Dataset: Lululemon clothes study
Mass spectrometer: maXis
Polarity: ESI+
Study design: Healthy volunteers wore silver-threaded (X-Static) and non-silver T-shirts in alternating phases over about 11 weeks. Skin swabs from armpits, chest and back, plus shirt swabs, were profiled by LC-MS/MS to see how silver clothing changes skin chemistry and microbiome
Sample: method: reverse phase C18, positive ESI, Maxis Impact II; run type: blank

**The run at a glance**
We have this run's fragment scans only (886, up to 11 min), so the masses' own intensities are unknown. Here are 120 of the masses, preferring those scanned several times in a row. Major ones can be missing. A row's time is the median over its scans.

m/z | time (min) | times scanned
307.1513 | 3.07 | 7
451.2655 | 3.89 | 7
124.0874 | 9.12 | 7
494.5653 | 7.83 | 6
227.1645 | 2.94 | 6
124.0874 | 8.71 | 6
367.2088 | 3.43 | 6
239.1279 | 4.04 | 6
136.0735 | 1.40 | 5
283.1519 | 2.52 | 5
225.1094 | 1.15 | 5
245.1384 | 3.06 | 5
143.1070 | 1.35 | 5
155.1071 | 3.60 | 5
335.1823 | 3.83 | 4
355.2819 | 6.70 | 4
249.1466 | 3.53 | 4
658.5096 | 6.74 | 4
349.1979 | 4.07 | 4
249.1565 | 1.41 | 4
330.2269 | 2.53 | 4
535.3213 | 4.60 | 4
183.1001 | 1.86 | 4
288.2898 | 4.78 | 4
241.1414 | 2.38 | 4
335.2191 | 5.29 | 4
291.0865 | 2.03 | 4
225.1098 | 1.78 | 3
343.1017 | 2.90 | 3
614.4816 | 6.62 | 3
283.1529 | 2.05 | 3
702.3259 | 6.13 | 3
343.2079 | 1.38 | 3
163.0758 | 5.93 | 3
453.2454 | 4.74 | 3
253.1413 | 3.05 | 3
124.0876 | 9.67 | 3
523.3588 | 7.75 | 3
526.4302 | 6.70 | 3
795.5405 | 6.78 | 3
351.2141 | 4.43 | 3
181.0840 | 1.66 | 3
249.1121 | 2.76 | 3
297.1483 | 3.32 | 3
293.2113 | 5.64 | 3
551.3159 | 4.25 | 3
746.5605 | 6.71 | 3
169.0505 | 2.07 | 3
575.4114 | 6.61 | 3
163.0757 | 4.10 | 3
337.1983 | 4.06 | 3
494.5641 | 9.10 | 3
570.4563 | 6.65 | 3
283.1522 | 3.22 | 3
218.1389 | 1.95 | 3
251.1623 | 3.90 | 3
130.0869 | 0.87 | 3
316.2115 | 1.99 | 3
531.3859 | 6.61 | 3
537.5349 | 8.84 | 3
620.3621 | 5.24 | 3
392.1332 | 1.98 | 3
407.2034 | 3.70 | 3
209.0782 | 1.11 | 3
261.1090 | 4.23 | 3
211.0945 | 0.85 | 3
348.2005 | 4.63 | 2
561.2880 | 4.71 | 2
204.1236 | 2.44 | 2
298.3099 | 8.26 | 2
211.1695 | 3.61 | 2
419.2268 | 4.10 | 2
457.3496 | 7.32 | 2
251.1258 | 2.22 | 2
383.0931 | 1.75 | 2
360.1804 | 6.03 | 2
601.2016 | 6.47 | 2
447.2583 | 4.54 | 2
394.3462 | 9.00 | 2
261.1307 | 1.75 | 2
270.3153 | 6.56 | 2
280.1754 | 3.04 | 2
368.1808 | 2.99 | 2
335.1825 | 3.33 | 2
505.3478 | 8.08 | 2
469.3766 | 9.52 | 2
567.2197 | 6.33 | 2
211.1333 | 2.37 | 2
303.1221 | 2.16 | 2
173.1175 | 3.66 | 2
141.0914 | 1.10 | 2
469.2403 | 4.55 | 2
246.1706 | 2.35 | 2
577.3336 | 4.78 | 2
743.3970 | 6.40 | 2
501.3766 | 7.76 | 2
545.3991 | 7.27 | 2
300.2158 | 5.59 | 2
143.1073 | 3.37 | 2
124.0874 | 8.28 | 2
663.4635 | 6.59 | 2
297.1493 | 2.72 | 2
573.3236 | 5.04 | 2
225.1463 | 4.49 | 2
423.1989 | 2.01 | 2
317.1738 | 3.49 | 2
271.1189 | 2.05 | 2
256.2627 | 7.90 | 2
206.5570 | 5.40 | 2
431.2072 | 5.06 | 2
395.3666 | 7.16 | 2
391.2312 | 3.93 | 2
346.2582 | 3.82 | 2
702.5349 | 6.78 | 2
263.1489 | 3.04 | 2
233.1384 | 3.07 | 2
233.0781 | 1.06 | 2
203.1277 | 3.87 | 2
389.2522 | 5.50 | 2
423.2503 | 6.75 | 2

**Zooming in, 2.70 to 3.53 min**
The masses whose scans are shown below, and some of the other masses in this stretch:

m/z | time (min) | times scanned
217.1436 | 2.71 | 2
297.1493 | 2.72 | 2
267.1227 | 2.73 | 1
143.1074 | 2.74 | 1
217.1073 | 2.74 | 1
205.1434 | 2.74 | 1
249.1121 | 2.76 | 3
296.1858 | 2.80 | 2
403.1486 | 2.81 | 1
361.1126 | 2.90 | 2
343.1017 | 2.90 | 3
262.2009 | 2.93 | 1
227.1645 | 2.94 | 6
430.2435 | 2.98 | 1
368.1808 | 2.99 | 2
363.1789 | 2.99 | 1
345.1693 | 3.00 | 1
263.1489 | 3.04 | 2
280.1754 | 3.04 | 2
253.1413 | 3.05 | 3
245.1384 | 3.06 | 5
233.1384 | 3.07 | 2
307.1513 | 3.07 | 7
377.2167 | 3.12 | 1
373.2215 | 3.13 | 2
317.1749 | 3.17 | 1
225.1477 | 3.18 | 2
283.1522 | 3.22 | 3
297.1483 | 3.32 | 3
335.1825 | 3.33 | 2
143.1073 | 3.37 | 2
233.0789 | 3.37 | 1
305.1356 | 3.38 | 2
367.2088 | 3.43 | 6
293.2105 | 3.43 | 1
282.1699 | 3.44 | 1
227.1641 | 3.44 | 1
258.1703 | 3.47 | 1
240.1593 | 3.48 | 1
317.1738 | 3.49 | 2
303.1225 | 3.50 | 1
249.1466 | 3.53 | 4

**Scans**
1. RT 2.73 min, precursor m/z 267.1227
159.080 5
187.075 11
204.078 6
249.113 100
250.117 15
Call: Composition C14H19O5+; not identified further.
Peaks: 159.080 C11H11O+ (C3H8O4 lost) | 187.075 C12H11O2+ | 249.113 C14H17O4+ (H2O lost)

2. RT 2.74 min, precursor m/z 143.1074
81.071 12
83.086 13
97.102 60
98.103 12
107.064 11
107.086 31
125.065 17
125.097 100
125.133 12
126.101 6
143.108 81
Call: Composition C8H15O2+; not identified further. Class: Lactones.
Peaks: 81.071 C6H9+ (C2H6O2 lost) | 83.086 C6H11+ (C2H4O2 lost) | 97.102 C7H13+ (CH2O2 lost) | 107.086 C8H11+ (2 H2O lost) | 125.097 C8H13O+ (H2O lost) | 143.108 C8H15O2+ precursor

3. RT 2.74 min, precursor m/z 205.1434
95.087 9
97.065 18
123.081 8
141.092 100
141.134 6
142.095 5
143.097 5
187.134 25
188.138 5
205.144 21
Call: C10H21O4+; most likely C10H20O4 as [M+H]+. No structure assigned.
Peaks: 95.087 C7H11+ | 97.065 C6H9O+ | 123.081 C8H11O+ | 141.092 C8H13O2+ | 187.134 C10H19O3+ (H2O lost) | 205.144 C10H21O4+ precursor

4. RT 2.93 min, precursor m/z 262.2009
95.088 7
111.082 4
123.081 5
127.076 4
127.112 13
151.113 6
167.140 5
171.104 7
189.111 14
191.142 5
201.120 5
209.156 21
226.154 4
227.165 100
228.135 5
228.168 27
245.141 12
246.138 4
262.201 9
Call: C13H28NO4+; most likely C13H24O4 as [M+NH4]+. No structure assigned.
Peaks: 111.082 C7H11O+ | 123.081 C8H11O+ | 127.076 C7H11O2+ | 127.112 C8H15O+ (C5H13NO3 lost) | 151.113 C10H15O+ | 189.111 C9H17O4+ (C4H11N lost) | 191.142 C13H19O+ | 209.156 C13H21O2+ (2 H2O + NH3 lost) | 227.165 C13H23O3+ (H2O + NH3 lost) | 262.201 C13H28NO4+ precursor

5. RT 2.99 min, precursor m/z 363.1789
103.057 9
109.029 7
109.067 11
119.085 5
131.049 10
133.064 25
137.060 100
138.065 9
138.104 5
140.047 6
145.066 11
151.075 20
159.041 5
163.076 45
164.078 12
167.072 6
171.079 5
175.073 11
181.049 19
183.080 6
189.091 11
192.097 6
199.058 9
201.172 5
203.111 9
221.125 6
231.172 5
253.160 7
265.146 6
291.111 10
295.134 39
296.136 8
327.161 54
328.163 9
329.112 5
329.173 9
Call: Composition C20H27O6+; not identified further. Class: Dibenzylbutane lignans.
Peaks: 109.029 C6H5O2+ | 119.085 C9H11+ | 131.049 C9H7O+ | 133.064 C9H9O+ | 137.060 C8H9O2+ | 145.066 C10H9O+ | 151.075 C9H11O2+ | 163.076 C10H11O2+ | 171.079 C12H11O+ (C8H16O5 lost) | 181.049 C9H9O4+ (C11H18O2 lost) | 183.080 C13H11O+ (C7H16O5 lost) | 189.091 C12H13O2+ (C8H14O4 lost) | 231.172 C16H23O+ (C4H4O5 lost) | 253.160 C18H21O+ (C2H6O5 lost) | 265.146 C15H21O4+ (C5H6O2 lost) | 295.134 C19H19O3+ | 327.161 C20H23O4+ (2 H2O lost)

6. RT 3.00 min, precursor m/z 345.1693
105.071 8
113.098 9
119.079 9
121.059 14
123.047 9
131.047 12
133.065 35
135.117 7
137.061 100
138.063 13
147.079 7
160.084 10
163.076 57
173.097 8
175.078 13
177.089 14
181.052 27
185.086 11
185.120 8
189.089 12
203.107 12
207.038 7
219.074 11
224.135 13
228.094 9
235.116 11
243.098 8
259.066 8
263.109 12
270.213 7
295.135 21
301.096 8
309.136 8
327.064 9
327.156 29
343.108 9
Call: Composition C20H25O5+; not identified further.
Candidates, with the chance of each: Secoisolariciresinol, COc1cc(CC(CO)C(CO)Cc2ccc(O)c(OC)c2)ccc1O as [M+H-H2O]+ 0.24 | 3,4-Divanillyltetrahydrofuran, COc1cc(CC2COCC2Cc2ccc(O)c(OC)c2)ccc1O as [M+H]+ 0.08 | other 0.68
Peaks: 105.071 C8H9+ | 113.098 C7H13O+ | 133.065 C9H9O+ | 135.117 C10H15+ | 137.061 C8H9O2+ | 147.079 C10H11O+ (C10H14O4 lost) | 163.076 C10H11O2+ (C10H14O3 lost) | 173.097 C12H13O+ (C8H12O4 lost) | 189.089 C12H13O2+ (C8H12O3 lost) | 203.107 C13H15O2+ (C7H10O3 lost) | 263.109 C18H15O2+ | 295.135 C19H19O3+ | 327.156 C20H23O4+ (H2O lost)

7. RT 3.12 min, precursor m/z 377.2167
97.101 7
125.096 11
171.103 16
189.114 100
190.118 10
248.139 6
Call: Composition C18H33O8+; not identified further. Class: Fatty Acyls.
Peaks: 97.101 C7H13+ | 125.096 C8H13O+ | 171.103 C9H15O3+ | 189.114 C9H17O4+ (C9H16O4 lost)

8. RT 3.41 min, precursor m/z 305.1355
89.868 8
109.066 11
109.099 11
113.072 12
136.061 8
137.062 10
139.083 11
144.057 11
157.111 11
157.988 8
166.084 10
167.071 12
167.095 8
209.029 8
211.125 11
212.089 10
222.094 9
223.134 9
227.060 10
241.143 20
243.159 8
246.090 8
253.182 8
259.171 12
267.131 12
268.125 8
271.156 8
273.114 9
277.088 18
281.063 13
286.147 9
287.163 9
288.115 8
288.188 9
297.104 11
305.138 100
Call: Tentative composition C15H22NaO5+. Another ion of the same compound would help confirm this.

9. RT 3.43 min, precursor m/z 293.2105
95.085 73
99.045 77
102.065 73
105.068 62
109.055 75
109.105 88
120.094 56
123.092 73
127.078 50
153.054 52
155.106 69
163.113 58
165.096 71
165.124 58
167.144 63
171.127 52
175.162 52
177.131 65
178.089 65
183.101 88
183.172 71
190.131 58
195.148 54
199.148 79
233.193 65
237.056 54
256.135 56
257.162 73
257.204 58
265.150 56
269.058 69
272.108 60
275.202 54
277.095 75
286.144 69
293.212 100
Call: Tentative composition C18H29O3+. Much of the strong signal is not assigned to this ion.

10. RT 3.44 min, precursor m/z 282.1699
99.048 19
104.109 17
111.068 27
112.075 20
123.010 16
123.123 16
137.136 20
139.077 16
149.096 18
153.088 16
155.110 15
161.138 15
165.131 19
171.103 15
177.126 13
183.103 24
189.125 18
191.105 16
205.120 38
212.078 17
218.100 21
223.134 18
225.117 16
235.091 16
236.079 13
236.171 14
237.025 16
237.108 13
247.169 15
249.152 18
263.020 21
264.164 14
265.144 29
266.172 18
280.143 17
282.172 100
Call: Tentative composition C15H24NO4+. Much of the strong signal is not assigned to this ion.

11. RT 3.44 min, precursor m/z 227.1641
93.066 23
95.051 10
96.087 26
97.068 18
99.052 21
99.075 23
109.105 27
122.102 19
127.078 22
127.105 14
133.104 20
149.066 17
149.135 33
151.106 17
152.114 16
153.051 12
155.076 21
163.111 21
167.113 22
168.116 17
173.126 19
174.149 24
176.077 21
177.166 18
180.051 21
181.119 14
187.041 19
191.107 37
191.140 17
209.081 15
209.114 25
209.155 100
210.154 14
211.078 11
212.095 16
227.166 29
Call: Tentative composition C13H23O3+. Much of the strong signal is not assigned to this ion.

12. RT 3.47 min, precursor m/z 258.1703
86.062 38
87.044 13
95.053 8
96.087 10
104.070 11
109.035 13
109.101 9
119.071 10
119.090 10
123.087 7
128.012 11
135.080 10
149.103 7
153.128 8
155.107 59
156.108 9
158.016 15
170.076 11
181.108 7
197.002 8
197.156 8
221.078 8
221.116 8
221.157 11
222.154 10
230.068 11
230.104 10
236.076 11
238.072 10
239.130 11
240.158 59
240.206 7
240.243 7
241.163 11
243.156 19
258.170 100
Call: Tentative composition C13H24NO4+.

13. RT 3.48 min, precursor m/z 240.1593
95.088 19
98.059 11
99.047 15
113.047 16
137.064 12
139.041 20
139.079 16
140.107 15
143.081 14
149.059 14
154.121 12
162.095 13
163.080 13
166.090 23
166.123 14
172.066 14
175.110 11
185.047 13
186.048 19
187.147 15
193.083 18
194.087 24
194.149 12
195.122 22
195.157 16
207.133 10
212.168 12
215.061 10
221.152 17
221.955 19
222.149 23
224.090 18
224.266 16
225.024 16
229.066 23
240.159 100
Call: Tentative composition C13H22NO3+. Much of the strong signal is not assigned to this ion.

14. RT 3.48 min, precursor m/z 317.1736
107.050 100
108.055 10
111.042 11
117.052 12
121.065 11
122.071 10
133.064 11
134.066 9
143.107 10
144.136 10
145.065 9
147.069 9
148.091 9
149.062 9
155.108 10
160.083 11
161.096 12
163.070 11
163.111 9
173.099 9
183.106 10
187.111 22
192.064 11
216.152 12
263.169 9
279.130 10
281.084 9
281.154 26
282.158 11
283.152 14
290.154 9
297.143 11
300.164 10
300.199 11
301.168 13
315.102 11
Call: Tentative composition C19H25O4+.
Peaks: 107.050 C7H7O+ | 111.042 C6H7O2+ | 121.065 C8H9O+ (C11H16O3 lost) | 133.064 C9H9O+ (C10H16O3 lost) | 143.107 C8H15O2+ (C11H10O2 lost) | 145.065 C10H9O+ (C9H16O3 lost) | 155.108 C9H15O2+ (C10H10O2 lost) | 161.096 C11H13O+ (C8H12O3 lost) | 163.111 C11H15O+ (C8H10O3 lost) | 187.111 C13H15O+ (C6H10O3 lost) | 281.154 C19H21O2+ (2 H2O lost)

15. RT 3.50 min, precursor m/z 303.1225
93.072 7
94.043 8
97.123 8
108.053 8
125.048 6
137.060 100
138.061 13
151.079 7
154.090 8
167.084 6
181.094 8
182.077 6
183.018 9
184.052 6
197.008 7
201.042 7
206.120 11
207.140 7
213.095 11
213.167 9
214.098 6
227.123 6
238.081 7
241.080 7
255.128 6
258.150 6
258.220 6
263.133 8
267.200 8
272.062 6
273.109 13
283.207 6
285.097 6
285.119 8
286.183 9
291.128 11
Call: Tentative composition C17H19O5+.
Candidates for C17H18O5 [M+H]+, with the chance of each: COc1ccc(CCC(=O)c2c(O)cc(C)cc2O)cc1O 0.10 | other 0.90
Peaks: 93.072 C7H9+ | 137.060 C8H9O2+ (C9H10O3 lost) | 167.084 C13H11+ (C4H8O5 lost) | 273.109 C16H17O4+ (CH2O lost)

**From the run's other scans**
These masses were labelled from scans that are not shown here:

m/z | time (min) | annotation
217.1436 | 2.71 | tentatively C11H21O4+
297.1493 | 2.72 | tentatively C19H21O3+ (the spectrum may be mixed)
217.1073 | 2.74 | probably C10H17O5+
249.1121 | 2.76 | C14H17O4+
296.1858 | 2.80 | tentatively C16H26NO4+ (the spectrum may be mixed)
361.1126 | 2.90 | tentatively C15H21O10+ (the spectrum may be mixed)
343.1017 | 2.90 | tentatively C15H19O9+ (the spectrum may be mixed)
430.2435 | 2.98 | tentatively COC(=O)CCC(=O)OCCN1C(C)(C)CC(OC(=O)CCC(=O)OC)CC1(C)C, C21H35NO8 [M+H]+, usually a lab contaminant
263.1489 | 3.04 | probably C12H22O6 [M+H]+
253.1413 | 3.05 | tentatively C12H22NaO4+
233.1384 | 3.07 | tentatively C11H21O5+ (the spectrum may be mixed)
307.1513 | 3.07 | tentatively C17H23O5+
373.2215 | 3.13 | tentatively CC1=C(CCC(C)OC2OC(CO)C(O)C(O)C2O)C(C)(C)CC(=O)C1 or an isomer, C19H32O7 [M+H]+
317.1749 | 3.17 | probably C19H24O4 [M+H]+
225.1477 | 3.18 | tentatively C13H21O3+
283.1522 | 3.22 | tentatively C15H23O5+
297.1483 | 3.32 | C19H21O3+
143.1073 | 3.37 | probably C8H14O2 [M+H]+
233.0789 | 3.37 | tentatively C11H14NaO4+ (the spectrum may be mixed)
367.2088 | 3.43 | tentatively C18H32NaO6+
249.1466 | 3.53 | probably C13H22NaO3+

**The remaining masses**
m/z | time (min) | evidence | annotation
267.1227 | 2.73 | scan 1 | C14H19O5+
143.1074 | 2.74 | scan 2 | C8H15O2+
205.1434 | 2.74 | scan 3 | probably C10H20O4 [M+H]+
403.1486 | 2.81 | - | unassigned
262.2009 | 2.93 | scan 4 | probably C13H24O4 [M+NH4]+
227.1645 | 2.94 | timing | probably [M+H-H2O]+ of the molecule that gives 262.2009 (C13H24O4)
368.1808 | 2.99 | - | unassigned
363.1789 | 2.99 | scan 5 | C20H27O6+
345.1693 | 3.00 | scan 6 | C20H25O5+
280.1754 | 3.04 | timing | probably [M+NH4]+ of the molecule that gives 263.1489 (C12H22O6)
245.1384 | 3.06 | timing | probably [M+H-H2O]+ of the molecule that gives 263.1489 (C12H22O6)
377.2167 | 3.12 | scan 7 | C18H33O8+
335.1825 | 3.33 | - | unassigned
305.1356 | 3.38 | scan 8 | tentatively C15H22NaO5+
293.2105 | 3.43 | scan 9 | tentatively C18H29O3+ (the spectrum may be mixed)
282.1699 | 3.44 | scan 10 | tentatively C15H24NO4+ (the spectrum may be mixed)
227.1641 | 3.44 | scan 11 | tentatively C13H23O3+ (the spectrum may be mixed)
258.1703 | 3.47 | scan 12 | tentatively C13H24NO4+
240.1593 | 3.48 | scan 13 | tentatively C13H22NO3+ (the spectrum may be mixed)
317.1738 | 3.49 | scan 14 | tentatively C19H25O4+
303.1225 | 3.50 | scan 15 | tentatively C17H19O5+

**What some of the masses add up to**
- At 2.93 min, 2 masses probably come from one molecule, C13H24O4: 262.2009 [M+NH4]+ and 227.1645 [M+H-H2O]+.
- At 3.04 min, 3 masses probably come from one molecule, C12H22O6: 263.1489 [M+H]+, 280.1754 [M+NH4]+ and 245.1384 [M+H-H2O]+.